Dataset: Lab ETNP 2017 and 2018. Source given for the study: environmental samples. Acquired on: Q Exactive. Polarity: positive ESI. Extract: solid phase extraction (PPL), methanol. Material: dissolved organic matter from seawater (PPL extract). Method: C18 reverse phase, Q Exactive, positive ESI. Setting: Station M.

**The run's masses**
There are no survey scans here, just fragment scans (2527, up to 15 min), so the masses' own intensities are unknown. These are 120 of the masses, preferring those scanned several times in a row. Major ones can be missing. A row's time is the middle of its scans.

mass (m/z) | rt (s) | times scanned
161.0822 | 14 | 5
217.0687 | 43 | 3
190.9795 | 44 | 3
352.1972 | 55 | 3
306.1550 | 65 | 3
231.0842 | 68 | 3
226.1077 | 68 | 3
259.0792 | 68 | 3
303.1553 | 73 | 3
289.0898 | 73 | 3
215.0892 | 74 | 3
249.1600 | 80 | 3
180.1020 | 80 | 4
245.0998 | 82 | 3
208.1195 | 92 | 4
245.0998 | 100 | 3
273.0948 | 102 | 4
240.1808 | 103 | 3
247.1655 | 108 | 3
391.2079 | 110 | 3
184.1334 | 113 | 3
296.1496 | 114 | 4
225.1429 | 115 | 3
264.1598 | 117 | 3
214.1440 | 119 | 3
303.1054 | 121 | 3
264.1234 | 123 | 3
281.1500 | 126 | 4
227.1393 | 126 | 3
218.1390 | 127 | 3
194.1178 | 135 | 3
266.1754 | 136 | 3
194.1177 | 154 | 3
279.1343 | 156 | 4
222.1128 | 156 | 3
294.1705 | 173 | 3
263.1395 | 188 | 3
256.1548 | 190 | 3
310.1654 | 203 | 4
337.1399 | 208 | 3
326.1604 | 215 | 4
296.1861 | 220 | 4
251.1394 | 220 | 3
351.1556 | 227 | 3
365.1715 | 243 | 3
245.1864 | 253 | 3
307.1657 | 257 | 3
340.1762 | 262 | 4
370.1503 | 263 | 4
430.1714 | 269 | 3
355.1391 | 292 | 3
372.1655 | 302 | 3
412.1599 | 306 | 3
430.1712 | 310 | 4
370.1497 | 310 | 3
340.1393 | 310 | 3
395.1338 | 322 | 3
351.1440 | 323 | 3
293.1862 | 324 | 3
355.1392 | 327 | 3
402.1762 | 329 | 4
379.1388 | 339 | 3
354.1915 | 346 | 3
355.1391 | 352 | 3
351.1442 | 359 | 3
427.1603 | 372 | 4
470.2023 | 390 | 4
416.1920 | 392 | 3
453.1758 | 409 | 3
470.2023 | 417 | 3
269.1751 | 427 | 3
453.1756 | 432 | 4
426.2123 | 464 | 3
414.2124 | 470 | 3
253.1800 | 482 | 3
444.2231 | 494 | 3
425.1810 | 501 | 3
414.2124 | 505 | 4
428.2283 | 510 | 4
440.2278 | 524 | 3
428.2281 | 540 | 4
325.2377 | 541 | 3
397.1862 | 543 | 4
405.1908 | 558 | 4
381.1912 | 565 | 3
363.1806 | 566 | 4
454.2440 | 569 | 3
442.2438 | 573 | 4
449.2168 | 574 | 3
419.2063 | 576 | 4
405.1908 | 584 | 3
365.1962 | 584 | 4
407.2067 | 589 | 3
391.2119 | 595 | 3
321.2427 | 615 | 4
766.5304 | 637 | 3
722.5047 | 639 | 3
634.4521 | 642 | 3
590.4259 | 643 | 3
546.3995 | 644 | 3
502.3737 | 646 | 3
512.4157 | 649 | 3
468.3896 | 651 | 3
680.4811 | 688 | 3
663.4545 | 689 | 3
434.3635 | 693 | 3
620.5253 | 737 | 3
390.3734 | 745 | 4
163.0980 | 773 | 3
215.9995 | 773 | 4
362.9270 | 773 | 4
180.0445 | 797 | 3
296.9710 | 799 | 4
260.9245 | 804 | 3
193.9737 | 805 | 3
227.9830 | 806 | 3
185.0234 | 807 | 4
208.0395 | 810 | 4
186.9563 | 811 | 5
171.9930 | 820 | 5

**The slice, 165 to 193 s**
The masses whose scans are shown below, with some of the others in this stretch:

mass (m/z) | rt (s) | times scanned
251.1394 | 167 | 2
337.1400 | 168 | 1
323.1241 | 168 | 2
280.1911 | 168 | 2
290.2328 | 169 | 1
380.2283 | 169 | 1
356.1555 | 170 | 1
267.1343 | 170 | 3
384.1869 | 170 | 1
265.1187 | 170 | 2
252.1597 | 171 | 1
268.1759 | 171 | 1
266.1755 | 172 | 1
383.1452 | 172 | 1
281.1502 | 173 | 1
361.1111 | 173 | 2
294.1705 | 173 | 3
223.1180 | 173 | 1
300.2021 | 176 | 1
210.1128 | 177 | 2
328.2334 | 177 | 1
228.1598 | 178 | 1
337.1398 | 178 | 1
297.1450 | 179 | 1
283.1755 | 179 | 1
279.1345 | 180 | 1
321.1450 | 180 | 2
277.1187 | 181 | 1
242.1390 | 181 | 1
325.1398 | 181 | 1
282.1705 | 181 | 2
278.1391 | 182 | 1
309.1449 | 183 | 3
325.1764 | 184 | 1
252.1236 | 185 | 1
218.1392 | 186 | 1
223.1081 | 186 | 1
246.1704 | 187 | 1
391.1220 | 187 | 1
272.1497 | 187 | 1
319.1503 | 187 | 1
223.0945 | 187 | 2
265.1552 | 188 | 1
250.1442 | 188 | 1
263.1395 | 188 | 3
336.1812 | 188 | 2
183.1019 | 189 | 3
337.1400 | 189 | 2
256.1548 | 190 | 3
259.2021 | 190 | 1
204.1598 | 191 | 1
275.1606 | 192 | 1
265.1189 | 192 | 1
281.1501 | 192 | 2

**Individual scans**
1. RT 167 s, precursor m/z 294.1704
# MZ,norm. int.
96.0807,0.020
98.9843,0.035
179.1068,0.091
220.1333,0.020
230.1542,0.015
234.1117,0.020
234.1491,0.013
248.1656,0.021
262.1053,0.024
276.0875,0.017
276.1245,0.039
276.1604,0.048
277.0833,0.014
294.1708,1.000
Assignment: Ion formula C16H24NO4+; adduct and structure open. Estimated probability 0.96.
Assigned peaks:
- m/z 294.1708 precursor
- m/z 276.1604 C16H22NO3+ (loss of H2O)
- m/z 248.1656 C15H22NO2+ (loss of CH2O2)
- m/z 234.1491 C14H20NO2+ (loss of C2H4O2)
- m/z 230.1542 C15H20NO+ (loss of CH2O2 + H2O)
- m/z 220.1333 C13H18NO2+ (loss of C3H6O2)
- m/z 179.1068 C11H15O2+
- m/z 96.0807 C6H10N+

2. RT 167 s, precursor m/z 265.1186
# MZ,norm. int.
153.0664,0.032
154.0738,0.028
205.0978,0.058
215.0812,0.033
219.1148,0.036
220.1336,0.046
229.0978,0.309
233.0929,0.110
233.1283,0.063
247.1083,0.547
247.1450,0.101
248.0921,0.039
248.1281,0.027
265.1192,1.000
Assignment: Ion formula C13H17N2O4+; adduct and structure open. Estimated probability 1.00.
Assigned peaks:
- m/z 265.1192 precursor
- m/z 248.0921 C13H14NO4+ (loss of NH3)
- m/z 247.1083 C13H15N2O3+ (loss of H2O)
- m/z 233.0929 C12H13N2O3+ (loss of CH4O)
- m/z 229.0978 C13H13N2O2+ (loss of 2 H2O)
- m/z 215.0812 C12H11N2O2+
- m/z 205.0978 C11H13N2O2+ (loss of C2H4O2)
- m/z 153.0664 C7H9N2O2+

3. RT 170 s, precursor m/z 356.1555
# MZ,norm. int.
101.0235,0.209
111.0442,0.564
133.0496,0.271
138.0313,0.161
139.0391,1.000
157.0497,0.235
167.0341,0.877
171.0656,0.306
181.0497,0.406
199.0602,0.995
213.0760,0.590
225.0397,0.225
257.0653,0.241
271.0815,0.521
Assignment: Ion formula C13H26NO10+; adduct and structure open. This ion alone may not settle the call. Estimated probability 0.96.
Assigned peaks:
- m/z 271.0815 C12H15O7+
- m/z 257.0653 C11H13O7+
- m/z 225.0397 C10H9O6+
- m/z 213.0760 C10H13O5+
- m/z 181.0497 C9H9O4+
- m/z 171.0656 C8H11O4+
- m/z 167.0341 C8H7O4+
- m/z 157.0497 C7H9O4+
- m/z 139.0391 C7H7O3+
- m/z 138.0313 C7H6O3+•
- m/z 133.0496 C5H9O4+
- m/z 111.0442 C6H7O2+
- m/z 101.0235 C4H5O3+

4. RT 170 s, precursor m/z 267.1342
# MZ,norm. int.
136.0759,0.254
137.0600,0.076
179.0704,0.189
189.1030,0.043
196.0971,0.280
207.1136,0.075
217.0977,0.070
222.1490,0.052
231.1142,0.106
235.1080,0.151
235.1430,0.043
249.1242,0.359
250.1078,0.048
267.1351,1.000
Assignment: C13H19N2O4+; most likely C13H18N2O4 as [M+H]+. No structure assigned. Estimated probability 0.94. Likely class: Carboxylic acids and derivatives.
Assigned peaks:
- m/z 267.1351 precursor
- m/z 250.1078 C13H16NO4+ (loss of NH3)
- m/z 249.1242 C13H17N2O3+ (loss of H2O)
- m/z 235.1080 C12H15N2O3+ (loss of CH4O)
- m/z 217.0977 C12H13N2O2+
- m/z 207.1136 C11H15N2O2+ (loss of C2H4O2)
- m/z 196.0971 C10H14NO3+ (loss of C3H5NO)
- m/z 189.1030 C11H13N2O+ (loss of C2H6O3)
- m/z 179.0704 C10H11O3+ (loss of C3H8N2O)
- m/z 137.0600 C8H9O2+
- m/z 136.0759 C8H10NO+

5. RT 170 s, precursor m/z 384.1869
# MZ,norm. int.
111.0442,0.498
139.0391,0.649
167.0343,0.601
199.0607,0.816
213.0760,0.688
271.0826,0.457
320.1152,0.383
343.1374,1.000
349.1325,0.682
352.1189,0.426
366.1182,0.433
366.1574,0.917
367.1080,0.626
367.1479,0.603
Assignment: Fragments with one fitting formula: 139.0391 C7H7O3+, 111.0442 C6H7O2+.

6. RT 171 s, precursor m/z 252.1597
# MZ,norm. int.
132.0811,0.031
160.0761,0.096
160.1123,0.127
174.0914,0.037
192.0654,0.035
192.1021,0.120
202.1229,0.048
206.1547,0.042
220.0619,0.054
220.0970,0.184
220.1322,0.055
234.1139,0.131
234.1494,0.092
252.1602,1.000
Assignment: C14H22NO3+; most likely C14H21NO3 as [M+H]+. No structure assigned.

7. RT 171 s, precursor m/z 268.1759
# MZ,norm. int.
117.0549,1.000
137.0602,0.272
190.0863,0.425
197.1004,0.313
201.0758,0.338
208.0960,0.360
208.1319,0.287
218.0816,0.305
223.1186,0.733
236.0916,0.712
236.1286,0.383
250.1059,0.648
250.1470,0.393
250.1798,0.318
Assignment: Ion formula C11H26NO6+; adduct and structure open. A better scan would help confirm this.

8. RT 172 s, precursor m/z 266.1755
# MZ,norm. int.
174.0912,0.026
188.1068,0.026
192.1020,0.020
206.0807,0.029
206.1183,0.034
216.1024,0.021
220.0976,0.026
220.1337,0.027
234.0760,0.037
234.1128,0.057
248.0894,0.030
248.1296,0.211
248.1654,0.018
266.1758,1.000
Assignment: Tentative composition C15H24NO3+.

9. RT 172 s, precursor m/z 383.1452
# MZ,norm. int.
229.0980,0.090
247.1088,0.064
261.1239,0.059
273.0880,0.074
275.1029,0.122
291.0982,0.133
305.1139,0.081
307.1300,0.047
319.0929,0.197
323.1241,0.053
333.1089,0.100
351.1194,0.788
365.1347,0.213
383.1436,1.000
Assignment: C17H23N2O8+; most likely C17H22N2O8 as [M+H]+. No structure assigned. Estimated probability 0.93.
Assigned peaks:
- m/z 383.1436 precursor
- m/z 365.1347 C17H21N2O7+ (loss of H2O)
- m/z 351.1194 C16H19N2O7+ (loss of CH4O)
- m/z 333.1089 C16H17N2O6+
- m/z 323.1241 C15H19N2O6+ (loss of C2H4O2)
- m/z 319.0929 C15H15N2O6+
- m/z 307.1300 C15H19N2O5+ (loss of C2H4O3)
- m/z 305.1139 C15H17N2O5+ (loss of C2H6O3)
- m/z 291.0982 C14H15N2O5+ (loss of C3H8O3)
- m/z 275.1029 C14H15N2O4+
- m/z 273.0880 C14H13N2O4+
- m/z 261.1239 C14H17N2O3+
- m/z 247.1088 C13H15N2O3+
- m/z 229.0980 C13H13N2O2+

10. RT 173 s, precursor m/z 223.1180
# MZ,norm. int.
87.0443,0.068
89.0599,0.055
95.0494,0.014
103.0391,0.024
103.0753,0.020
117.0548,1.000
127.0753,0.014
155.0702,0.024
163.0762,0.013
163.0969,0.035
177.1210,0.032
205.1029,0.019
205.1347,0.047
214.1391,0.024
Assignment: C9H19O6+; most likely C9H18O6 as [M+H]+. No structure assigned. Estimated probability 0.99. Likely class: Carboxylic acids and derivatives.
Candidates for C9H18O6 [M+H]+, with the chance of each:
- methyl 2-[2-[2-(2-hydroxyethoxy)ethoxy]ethoxy]acetate, COC(=O)COCCOCCOCCO (22%)
- 2-[2-(2-hydroxyethoxy)ethoxy]ethyl 2-methoxyacetate, COCC(=O)OCCOCCOCCO (12%)
- other (66%)
Assigned peaks:
- m/z 117.0548 C5H9O3+
- m/z 89.0599 C4H9O2+
- m/z 87.0443 C4H7O2+

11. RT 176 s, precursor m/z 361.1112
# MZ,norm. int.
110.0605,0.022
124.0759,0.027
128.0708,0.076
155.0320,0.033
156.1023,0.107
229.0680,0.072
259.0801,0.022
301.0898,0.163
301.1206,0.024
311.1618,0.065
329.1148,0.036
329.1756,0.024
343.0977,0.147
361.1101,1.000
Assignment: Neutral losses: C2H4O2 to 301.0898, C5H8O4 to 229.0680. Fragments with one fitting formula: 156.1023 C8H14NO2+, 128.0708 C6H10NO2+, 124.0759 C7H10NO+, 110.0605 C6H8NO+.

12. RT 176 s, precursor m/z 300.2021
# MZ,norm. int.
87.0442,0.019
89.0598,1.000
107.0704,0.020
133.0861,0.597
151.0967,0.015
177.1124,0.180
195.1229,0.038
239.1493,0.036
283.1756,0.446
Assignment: C12H26O7, seen as [M+NH4]+; assigned to Hexaethylene glycol, OCCOCCOCCOCCOCCOCCO. Estimated probability 0.95. Likely class: Organooxygen compounds.
Candidates for C12H26O7 [M+NH4]+, with the chance of each:
- Hexaethylene glycol, OCCOCCOCCOCCOCCOCCO (95%)
- other (5%)
Assigned peaks:
- m/z 283.1756 C12H27O7+ (loss of NH3)
- m/z 133.0861 C6H13O3+
- m/z 89.0598 C4H9O2+

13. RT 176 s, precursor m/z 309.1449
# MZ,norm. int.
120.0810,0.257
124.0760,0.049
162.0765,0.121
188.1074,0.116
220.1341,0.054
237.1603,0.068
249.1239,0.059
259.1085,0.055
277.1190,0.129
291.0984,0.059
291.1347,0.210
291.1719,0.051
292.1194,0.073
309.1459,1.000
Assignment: C15H21N2O5+; most likely C15H20N2O5 as [M+H]+. No structure assigned. Estimated probability 0.95. Likely class: Carboxylic acids and derivatives.
Assigned peaks:
- m/z 309.1459 precursor
- m/z 291.1347 C15H19N2O4+ (loss of H2O)
- m/z 277.1190 C14H17N2O4+ (loss of CH4O)
- m/z 259.1085 C14H15N2O3+
- m/z 249.1239 C13H17N2O3+ (loss of C2H4O2)
- m/z 237.1603 C13H21N2O2+ (loss of C2O3)
- m/z 220.1341 C13H18NO2+ (loss of C2H3NO3)
- m/z 188.1074 C12H14NO+
- m/z 162.0765 C6H12NO4+
- m/z 124.0760 C7H10NO+
- m/z 120.0810 C8H10N+

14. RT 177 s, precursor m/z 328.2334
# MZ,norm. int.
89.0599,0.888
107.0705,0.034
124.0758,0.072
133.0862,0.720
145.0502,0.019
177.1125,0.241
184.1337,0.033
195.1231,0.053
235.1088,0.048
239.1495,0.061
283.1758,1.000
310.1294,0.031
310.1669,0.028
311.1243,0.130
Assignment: C14H34NO7+; most likely C14H30O7 as [M+NH4]+. No structure assigned. Estimated probability 0.94. Likely class: Organooxygen compounds.
Assigned peaks:
- m/z 283.1758 C12H27O7+ (loss of C2H7N)
- m/z 239.1495 C10H23O6+ (loss of C4H11NO)
- m/z 195.1231 C8H19O5+
- m/z 177.1125 C8H17O4+
- m/z 133.0862 C6H13O3+
- m/z 89.0599 C4H9O2+

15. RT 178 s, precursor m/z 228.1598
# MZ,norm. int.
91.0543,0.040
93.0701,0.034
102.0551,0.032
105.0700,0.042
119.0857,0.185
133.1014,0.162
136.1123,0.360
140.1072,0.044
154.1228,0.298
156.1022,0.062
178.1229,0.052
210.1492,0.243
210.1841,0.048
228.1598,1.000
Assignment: C12H22NO3+; most likely C12H21NO3 as [M+H]+. No structure assigned. Estimated probability 0.95.
Assigned peaks:
- m/z 228.1598 precursor
- m/z 210.1492 C12H20NO2+ (loss of H2O)
- m/z 178.1229 C11H16NO+
- m/z 156.1022 C8H14NO2+ (loss of C4H8O)
- m/z 154.1228 C9H16NO+ (loss of C3H6O2)
- m/z 140.1072 C8H14NO+ (loss of C4H8O2)
- m/z 136.1123 C9H14N+ (loss of C3H8O3)
- m/z 133.1014 C10H13+
- m/z 119.0857 C9H11+
- m/z 105.0700 C8H9+
- m/z 102.0551 C4H8NO2+
- m/z 93.0701 C7H9+
- m/z 91.0543 C7H7+

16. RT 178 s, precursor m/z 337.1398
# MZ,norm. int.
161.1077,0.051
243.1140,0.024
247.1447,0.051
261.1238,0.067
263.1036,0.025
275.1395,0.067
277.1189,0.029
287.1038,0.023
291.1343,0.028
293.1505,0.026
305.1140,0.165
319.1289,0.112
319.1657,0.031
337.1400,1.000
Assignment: Ion formula C16H21N2O6+; adduct and structure open. Estimated probability 1.00.
Assigned peaks:
- m/z 337.1400 precursor
- m/z 319.1289 C16H19N2O5+ (loss of H2O)
- m/z 305.1140 C15H17N2O5+ (loss of CH4O)
- m/z 293.1505 C15H21N2O4+ (loss of CO2)
- m/z 291.1343 C15H19N2O4+ (loss of CH2O2)
- m/z 287.1038 C15H15N2O4+
- m/z 277.1189 C14H17N2O4+ (loss of C2H4O2)
- m/z 275.1395 C15H19N2O3+ (loss of CH2O3)
- m/z 263.1036 C13H15N2O4+ (loss of C3H6O2)
- m/z 261.1238 C14H17N2O3+ (loss of C2H4O3)
- m/z 247.1447 C14H19N2O2+ (loss of C2H2O4)
- m/z 243.1140 C14H15N2O2+ (loss of C2H6O4)
- m/z 161.1077 C10H13N2+

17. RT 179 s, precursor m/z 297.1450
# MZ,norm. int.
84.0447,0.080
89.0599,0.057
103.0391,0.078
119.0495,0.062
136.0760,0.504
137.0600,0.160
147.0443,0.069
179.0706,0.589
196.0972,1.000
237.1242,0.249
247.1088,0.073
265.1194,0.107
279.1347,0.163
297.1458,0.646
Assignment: C14H21N2O5+; most likely C14H20N2O5 as [M+H]+. No structure assigned. Estimated probability 0.98. Likely class: Carboxylic acids and derivatives.
Candidates for C14H20N2O5 [M+H]+, with the chance of each:
- COC(=O)C(Cc1ccc(O)cc1)NC(=O)C(N)C(C)O (in silico) (14%)
- other (86%)
Assigned peaks:
- m/z 297.1458 precursor
- m/z 279.1347 C14H19N2O4+ (loss of H2O)
- m/z 265.1194 C13H17N2O4+ (loss of CH4O)
- m/z 247.1088 C13H15N2O3+
- m/z 237.1242 C12H17N2O3+ (loss of C2H4O2)
- m/z 196.0972 C10H14NO3+
- m/z 179.0706 C10H11O3+
- m/z 147.0443 C9H7O2+
- m/z 137.0600 C8H9O2+
- m/z 136.0760 C8H10NO+
- m/z 119.0495 C8H7O+
- m/z 103.0391 C4H7O3+
- m/z 89.0599 C4H9O2+
- m/z 84.0447 C4H6NO+

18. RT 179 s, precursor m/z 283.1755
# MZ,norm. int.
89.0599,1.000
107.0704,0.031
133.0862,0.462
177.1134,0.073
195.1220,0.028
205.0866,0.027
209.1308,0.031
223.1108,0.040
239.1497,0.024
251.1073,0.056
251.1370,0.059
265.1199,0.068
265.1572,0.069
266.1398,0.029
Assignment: Appears at about the same time as scan 12, and together they fit one molecule, C12H26O7, as [M+NH4]+ there and [M+H]+ here. Without that clue: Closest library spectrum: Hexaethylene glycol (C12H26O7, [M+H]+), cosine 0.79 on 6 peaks; too weak to name it. Tentative formulas, best first: C12H27O7+ 0.58. Top candidate: [M+H]+ of C12H26O7. Under C12H27O7+: assigned product ions: 133.0862 C6H13O3+, 89.0599 C4H9O2+.

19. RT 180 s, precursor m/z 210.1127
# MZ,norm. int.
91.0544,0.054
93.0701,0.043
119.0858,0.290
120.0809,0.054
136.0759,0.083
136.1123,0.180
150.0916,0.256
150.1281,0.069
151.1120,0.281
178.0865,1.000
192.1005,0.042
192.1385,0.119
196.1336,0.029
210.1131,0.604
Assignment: Ion formula C11H16NO3+; adduct and structure open. Estimated probability 1.00.
Assigned peaks:
- m/z 210.1131 precursor
- m/z 178.0865 C10H12NO2+ (loss of CH4O)
- m/z 151.1120 C10H15O+ (loss of CHNO2)
- m/z 150.0916 C9H12NO+ (loss of C2H4O2)
- m/z 136.1123 C9H14N+ (loss of C2H2O3)
- m/z 136.0759 C8H10NO+ (loss of C3H6O2)
- m/z 120.0809 C8H10N+ (loss of C3H6O3)
- m/z 119.0858 C9H11+ (loss of C2H5NO3)
- m/z 93.0701 C7H9+
- m/z 91.0544 C7H7+

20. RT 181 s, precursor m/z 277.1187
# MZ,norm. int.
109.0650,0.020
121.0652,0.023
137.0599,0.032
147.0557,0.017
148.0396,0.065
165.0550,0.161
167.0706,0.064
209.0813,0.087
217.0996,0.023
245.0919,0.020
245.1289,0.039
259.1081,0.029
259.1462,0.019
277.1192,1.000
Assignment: Tentative composition C14H17N2O4+. A better scan would help confirm this. Estimated probability 0.88.
Assigned peaks:
- m/z 277.1192 precursor
- m/z 259.1081 C14H15N2O3+ (loss of H2O)
- m/z 245.0919 C13H13N2O3+ (loss of CH4O)
- m/z 209.0813 C11H13O4+ (loss of C3H4N2)
- m/z 167.0706 C9H11O3+
- m/z 165.0550 C9H9O3+
- m/z 148.0396 C8H6NO2+
- m/z 147.0557 C8H7N2O+
- m/z 137.0599 C8H9O2+
- m/z 121.0652 C8H9O+
- m/z 109.0650 C7H9O+

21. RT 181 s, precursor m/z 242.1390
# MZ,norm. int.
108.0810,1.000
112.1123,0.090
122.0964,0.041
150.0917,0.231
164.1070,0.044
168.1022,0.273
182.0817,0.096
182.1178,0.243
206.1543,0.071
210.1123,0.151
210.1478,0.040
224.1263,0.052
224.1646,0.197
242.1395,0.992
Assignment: C12H20NO4+; most likely C12H19NO4 as [M+H]+. No structure assigned. Estimated probability 0.83.
Assigned peaks:
- m/z 242.1395 precursor
- m/z 210.1123 C11H16NO3+ (loss of CH4O)
- m/z 182.1178 C10H16NO2+ (loss of C2H4O2)
- m/z 182.0817 C9H12NO3+ (loss of C3H8O)
- m/z 168.1022 C9H14NO2+ (loss of C3H6O2)
- m/z 164.1070 C10H14NO+ (loss of C2H6O3)
- m/z 150.0917 C9H12NO+ (loss of C3H8O3)
- m/z 122.0964 C8H12N+
- m/z 112.1123 C7H14N+
- m/z 108.0810 C7H10N+

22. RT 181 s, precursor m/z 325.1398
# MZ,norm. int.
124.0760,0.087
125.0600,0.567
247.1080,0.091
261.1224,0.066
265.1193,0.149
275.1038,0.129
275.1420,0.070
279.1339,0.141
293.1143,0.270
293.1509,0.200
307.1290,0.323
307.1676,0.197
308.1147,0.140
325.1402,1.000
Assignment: C15H21N2O6+; most likely C15H20N2O6 as [M+H]+. No structure assigned. Estimated probability 0.71.
Assigned peaks:
- m/z 325.1402 precursor
- m/z 307.1290 C15H19N2O5+ (loss of H2O)
- m/z 293.1143 C14H17N2O5+ (loss of CH4O)
- m/z 279.1339 C14H19N2O4+ (loss of CH2O2)
- m/z 275.1038 C14H15N2O4+
- m/z 265.1193 C13H17N2O4+ (loss of C2H4O2)
- m/z 247.1080 C13H15N2O3+ (loss of C2H6O3)
- m/z 125.0600 C7H9O2+
- m/z 124.0760 C7H10NO+

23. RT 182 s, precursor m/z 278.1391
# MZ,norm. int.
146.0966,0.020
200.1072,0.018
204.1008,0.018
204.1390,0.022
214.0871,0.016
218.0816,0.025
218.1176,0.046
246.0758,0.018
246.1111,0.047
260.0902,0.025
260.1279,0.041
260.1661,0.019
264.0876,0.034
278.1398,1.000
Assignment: Tentative composition C15H20NO4+. Estimated probability 0.89.
Assigned peaks:
- m/z 278.1398 precursor
- m/z 260.1279 C15H18NO3+ (loss of H2O)
- m/z 218.1176 C13H16NO2+ (loss of C2H4O2)
- m/z 218.0816 C12H12NO3+ (loss of C3H8O)
- m/z 214.0871 C13H12NO2+
- m/z 204.1390 C13H18NO+ (loss of C2H2O3)
- m/z 200.1072 C13H14NO+ (loss of C2H6O3)
- m/z 146.0966 C10H12N+

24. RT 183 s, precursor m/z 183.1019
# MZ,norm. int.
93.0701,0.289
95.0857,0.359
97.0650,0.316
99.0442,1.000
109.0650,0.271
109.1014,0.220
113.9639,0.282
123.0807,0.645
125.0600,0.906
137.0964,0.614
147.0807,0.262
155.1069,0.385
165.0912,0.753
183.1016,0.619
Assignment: Ion formula C10H15O3+; adduct and structure open. Estimated probability 1.00.
Assigned peaks:
- m/z 183.1016 precursor
- m/z 165.0912 C10H13O2+ (loss of H2O)
- m/z 155.1069 C9H15O2+ (loss of CO)
- m/z 147.0807 C10H11O+ (loss of 2 H2O)
- m/z 137.0964 C9H13O+ (loss of CH2O2)
- m/z 125.0600 C7H9O2+ (loss of C3H6O)
- m/z 123.0807 C8H11O+ (loss of C2H4O2)
- m/z 109.1014 C8H13+ (loss of C2H2O3)
- m/z 109.0650 C7H9O+ (loss of C3H6O2)
- m/z 99.0442 C5H7O2+ (loss of C5H8O)
- m/z 97.0650 C6H9O+ (loss of C4H6O2)
- m/z 95.0857 C7H11+ (loss of C3H4O3)
- m/z 93.0701 C7H9+ (loss of C3H6O3)

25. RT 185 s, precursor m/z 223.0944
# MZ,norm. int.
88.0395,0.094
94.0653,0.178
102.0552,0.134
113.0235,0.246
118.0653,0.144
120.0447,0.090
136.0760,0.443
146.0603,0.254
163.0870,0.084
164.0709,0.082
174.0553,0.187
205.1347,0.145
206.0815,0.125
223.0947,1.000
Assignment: Tentative composition C10H16NaO4+. A better scan would help confirm this.

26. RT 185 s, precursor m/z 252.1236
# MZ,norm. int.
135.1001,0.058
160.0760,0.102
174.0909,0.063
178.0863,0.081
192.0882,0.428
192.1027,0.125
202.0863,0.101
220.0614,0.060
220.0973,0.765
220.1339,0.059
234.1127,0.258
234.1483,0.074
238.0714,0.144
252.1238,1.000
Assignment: Ion formula C13H18NO4+; adduct and structure open. Estimated probability 1.00.
Assigned peaks:
- m/z 252.1238 precursor
- m/z 234.1127 C13H16NO3+ (loss of H2O)
- m/z 220.0973 C12H14NO3+ (loss of CH4O)
- m/z 202.0863 C12H12NO2+
- m/z 192.1027 C11H14NO2+ (loss of C2H4O2)
- m/z 178.0863 C10H12NO2+ (loss of C3H6O2)
- m/z 174.0909 C11H12NO+ (loss of C2H6O3)
- m/z 160.0760 C10H10NO+ (loss of C3H8O3)

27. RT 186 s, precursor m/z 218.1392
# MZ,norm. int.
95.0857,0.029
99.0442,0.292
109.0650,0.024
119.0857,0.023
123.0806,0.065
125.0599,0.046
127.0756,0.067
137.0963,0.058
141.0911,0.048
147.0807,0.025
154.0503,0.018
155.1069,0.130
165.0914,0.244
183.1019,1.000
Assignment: C10H20NO4+; most likely C10H16O4 as [M+NH4]+. No structure assigned. Estimated probability 0.99.
Candidates for C10H16O4 [M+NH4]+, with the chance of each:
- 6,9-dioxo-decanoic acid, CC(=O)CCC(=O)CCCCC(=O)O (18%)
- other (82%)
Assigned peaks:
- m/z 183.1019 C10H15O3+ (loss of H2O + NH3)
- m/z 165.0914 C10H13O2+ (loss of 2 H2O + NH3)
- m/z 155.1069 C9H15O2+ (loss of CH5NO2)
- m/z 141.0911 C8H13O2+ (loss of C2H7NO2)
- m/z 137.0963 C9H13O+
- m/z 127.0756 C7H11O2+ (loss of C3H9NO2)
- m/z 125.0599 C7H9O2+
- m/z 123.0806 C8H11O+
- m/z 99.0442 C5H7O2+

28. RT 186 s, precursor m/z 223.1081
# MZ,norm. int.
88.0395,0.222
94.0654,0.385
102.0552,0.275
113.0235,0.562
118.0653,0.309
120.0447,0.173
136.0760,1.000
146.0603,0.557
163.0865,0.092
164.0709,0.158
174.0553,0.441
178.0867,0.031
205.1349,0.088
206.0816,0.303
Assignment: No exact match. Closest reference: Formylkynurenine, NC(CC(=O)c1ccccc1NC=O)C(=O)O ([M+H]+ 237.0870), shifted by -13.9793 (+H2 -O). That gives C11H14N2O3 ([M+H]+). The formula is firmer than the structure.
Assigned peaks:
- m/z 206.0816 C11H12NO3+ (loss of NH3)
- m/z 178.0867 C10H12NO2+ (loss of CH3NO)
- m/z 174.0553 C10H8NO2+
- m/z 164.0709 C9H10NO2+ (loss of C2H5NO)
- m/z 163.0865 C9H11N2O+ (loss of C2H4O2)
- m/z 146.0603 C9H8NO+ (loss of C2H7NO2)
- m/z 136.0760 C8H10NO+ (loss of C3H5NO2)
- m/z 120.0447 C7H6NO+
- m/z 118.0653 C8H8N+
- m/z 94.0654 C6H8N+

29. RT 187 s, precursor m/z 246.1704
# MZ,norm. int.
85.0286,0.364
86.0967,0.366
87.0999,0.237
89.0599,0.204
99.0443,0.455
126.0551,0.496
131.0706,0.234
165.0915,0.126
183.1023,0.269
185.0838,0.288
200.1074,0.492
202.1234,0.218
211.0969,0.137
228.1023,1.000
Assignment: Tentative composition C12H24NO4+. Estimated probability 0.59.
Assigned peaks:
- m/z 183.1023 C10H15O3+
- m/z 165.0915 C10H13O2+
- m/z 131.0706 C6H11O3+
- m/z 126.0551 C6H8NO2+
- m/z 99.0443 C5H7O2+
- m/z 89.0599 C4H9O2+
- m/z 86.0967 C5H12N+
- m/z 85.0286 C4H5O2+

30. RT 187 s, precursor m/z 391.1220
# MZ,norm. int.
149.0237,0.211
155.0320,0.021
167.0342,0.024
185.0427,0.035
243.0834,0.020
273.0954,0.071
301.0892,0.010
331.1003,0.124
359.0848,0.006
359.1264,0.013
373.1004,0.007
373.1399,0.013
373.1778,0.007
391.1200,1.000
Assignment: Tentative formulas, best first: C14H24NaO11+ 0.19; C20H23O6S+ 0.11. Neutral losses: C2H4O2 to 331.1003.

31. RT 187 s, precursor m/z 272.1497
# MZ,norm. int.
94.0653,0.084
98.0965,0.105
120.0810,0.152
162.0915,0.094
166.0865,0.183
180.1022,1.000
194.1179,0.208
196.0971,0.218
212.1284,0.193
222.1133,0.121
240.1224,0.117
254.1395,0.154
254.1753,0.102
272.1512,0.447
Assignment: Ion formula C13H22NO5+; adduct and structure open. Estimated probability 0.97.
Assigned peaks:
- m/z 272.1512 precursor
- m/z 254.1395 C13H20NO4+ (loss of H2O)
- m/z 240.1224 C12H18NO4+ (loss of CH4O)
- m/z 222.1133 C12H16NO3+
- m/z 212.1284 C11H18NO3+ (loss of C2H4O2)
- m/z 196.0971 C10H14NO3+ (loss of C3H8O2)
- m/z 194.1179 C11H16NO2+ (loss of C2H6O3)
- m/z 180.1022 C10H14NO2+ (loss of C3H8O3)
- m/z 166.0865 C9H12NO2+
- m/z 162.0915 C10H12NO+
- m/z 120.0810 C8H10N+
- m/z 98.0965 C6H12N+
- m/z 94.0653 C6H8N+

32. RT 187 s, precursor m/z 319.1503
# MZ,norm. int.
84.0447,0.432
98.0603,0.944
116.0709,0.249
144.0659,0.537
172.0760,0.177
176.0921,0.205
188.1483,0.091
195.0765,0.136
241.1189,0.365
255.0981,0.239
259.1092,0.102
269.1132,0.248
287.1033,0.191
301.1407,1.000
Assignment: C13H23N2O7+; most likely C13H22N2O7 as [M+H]+. No structure assigned. Estimated probability 0.97. Likely class: Carboxylic acids and derivatives.
Candidates for C13H22N2O7 [M+H]+, with the chance of each:
- COC(=O)CCC(N)C(=O)NC(CCC(=O)OC)C(=O)OC (27%)
- COC(=O)CCC(NC(=O)CCC(N)C(=O)OC)C(=O)OC (6%)
- other (67%)
Assigned peaks:
- m/z 301.1407 C13H21N2O6+ (loss of H2O)
- m/z 269.1132 C12H17N2O5+
- m/z 255.0981 C11H15N2O5+
- m/z 241.1189 C11H17N2O4+ (loss of C2H6O3)
- m/z 176.0921 C7H14NO4+
- m/z 172.0760 C11H10NO+
- m/z 144.0659 C6H10NO3+
- m/z 116.0709 C5H10NO2+
- m/z 98.0603 C5H8NO+
- m/z 84.0447 C4H6NO+

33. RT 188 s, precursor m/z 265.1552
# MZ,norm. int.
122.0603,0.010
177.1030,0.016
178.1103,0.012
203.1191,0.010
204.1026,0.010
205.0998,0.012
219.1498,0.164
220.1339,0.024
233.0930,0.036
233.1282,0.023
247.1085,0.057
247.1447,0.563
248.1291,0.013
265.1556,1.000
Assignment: Ion formula C14H21N2O3+; adduct and structure open. Estimated probability 1.00.
Assigned peaks:
- m/z 265.1556 precursor
- m/z 247.1447 C14H19N2O2+ (loss of H2O)
- m/z 233.1282 C13H17N2O2+ (loss of CH4O)
- m/z 220.1339 C13H18NO2+ (loss of CH3NO)
- m/z 219.1498 C13H19N2O+ (loss of CH2O2)

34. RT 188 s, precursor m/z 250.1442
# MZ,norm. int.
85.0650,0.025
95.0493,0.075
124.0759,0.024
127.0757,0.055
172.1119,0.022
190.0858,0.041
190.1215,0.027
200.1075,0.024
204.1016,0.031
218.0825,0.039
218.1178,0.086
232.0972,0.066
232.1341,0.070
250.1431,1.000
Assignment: Ion formula C14H20NO3+; adduct and structure open. Estimated probability 0.99.
Assigned peaks:
- m/z 250.1431 precursor
- m/z 232.1341 C14H18NO2+ (loss of H2O)
- m/z 218.1178 C13H16NO2+ (loss of CH4O)
- m/z 204.1016 C12H14NO2+ (loss of C2H6O)
- m/z 200.1075 C13H14NO+
- m/z 190.0858 C11H12NO2+ (loss of C3H8O)
- m/z 172.1119 C12H14N+ (loss of C2H6O3)
- m/z 127.0757 C7H11O2+
- m/z 124.0759 C7H10NO+
- m/z 95.0493 C6H7O+
- m/z 85.0650 C5H9O+

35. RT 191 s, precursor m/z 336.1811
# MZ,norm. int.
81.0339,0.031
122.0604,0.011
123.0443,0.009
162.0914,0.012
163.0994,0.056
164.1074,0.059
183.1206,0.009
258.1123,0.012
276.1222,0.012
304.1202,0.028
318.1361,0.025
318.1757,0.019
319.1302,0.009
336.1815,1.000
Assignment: Tentative composition C18H26NO5+. A better scan would help confirm this. Estimated probability 0.80.
Assigned peaks:
- m/z 336.1815 precursor
- m/z 258.1123 C15H16NO3+
- m/z 164.1074 C10H14NO+
- m/z 163.0994 C10H13NO+•
- m/z 162.0914 C10H12NO+
- m/z 123.0443 C7H7O2+
- m/z 122.0604 C7H8NO+
- m/z 81.0339 C5H5O+

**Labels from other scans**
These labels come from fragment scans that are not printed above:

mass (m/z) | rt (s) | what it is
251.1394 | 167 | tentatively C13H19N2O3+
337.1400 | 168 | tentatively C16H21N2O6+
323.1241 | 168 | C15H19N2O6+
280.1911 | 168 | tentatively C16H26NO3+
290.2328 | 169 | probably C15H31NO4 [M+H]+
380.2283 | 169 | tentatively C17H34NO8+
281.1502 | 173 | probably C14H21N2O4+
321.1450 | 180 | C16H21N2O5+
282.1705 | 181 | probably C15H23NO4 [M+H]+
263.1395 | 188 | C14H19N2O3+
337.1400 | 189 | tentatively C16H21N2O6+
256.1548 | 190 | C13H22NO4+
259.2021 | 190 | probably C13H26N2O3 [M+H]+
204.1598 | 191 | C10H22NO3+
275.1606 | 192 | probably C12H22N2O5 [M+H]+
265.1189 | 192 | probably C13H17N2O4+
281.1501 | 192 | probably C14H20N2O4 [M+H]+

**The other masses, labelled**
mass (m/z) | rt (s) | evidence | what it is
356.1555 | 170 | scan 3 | probably C13H26NO10+
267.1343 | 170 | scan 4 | probably C13H18N2O4 [M+H]+
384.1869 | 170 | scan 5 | unknown
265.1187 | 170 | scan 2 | C13H17N2O4+
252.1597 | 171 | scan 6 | probably C14H21NO3 [M+H]+
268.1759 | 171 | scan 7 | probably C11H26NO6+
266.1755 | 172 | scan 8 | tentatively C15H24NO3+
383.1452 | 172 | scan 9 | probably C17H22N2O8 [M+H]+
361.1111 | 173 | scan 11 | unknown
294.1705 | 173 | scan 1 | C16H24NO4+
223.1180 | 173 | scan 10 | probably C9H18O6 [M+H]+
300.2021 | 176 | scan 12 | Hexaethylene glycol, C12H26O7 [M+NH4]+, usually a lab contaminant
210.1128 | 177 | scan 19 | C11H16NO3+
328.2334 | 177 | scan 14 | probably C14H30O7 [M+NH4]+, in a PEG-type series, so probably a contaminant
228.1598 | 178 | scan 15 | probably C12H21NO3 [M+H]+
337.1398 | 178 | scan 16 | C16H21N2O6+
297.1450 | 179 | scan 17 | probably C14H20N2O5 [M+H]+
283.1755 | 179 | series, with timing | probably [M+H]+ of the molecule that gives 300.2021 (Hexaethylene glycol), usually a lab contaminant
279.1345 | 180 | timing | probably [M+H-H2O]+ of the molecule that gives 297.1450 (C14H20N2O5)
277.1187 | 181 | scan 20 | tentatively C14H17N2O4+
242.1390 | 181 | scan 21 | probably C12H19NO4 [M+H]+
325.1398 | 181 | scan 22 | probably C15H20N2O6 [M+H]+
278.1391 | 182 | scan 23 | tentatively C15H20NO4+
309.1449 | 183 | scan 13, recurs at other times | probably C15H20N2O5 [M+H]+ (perhaps background, or a peak's tail)
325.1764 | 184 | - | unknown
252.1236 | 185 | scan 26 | C13H18NO4+
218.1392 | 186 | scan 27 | probably C10H16O4 [M+NH4]+
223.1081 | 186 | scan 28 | probably C11H14N2O3 [M+H]+
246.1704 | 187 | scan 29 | tentatively C12H24NO4+
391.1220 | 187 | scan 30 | unknown
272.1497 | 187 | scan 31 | C13H22NO5+
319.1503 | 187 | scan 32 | probably C13H22N2O7 [M+H]+
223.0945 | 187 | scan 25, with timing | probably [M+Na]+ of the molecule that gives 218.1392 (C10H16O4)
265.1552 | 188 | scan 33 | C14H21N2O3+
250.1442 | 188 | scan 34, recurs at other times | C14H20NO3+ (perhaps background, or a peak's tail)
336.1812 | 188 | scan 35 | tentatively C18H26NO5+
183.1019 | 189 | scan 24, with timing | probably [M+H-H2O]+ of the molecule that gives 218.1392 (C10H16O4)

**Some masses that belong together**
- At 176 s, 2 masses probably come from one molecule, Hexaethylene glycol (C12H26O7), usually a lab contaminant: 300.2021 [M+NH4]+ and 283.1755 [M+H]+.
- At 179 s, 2 masses probably come from one molecule, C14H20N2O5: 297.1450 [M+H]+ and 279.1345 [M+H-H2O]+.
- At 186 s, 3 masses probably come from one molecule, C10H16O4: 218.1392 [M+NH4]+, 223.0945 [M+Na]+ and 183.1019 [M+H-H2O]+.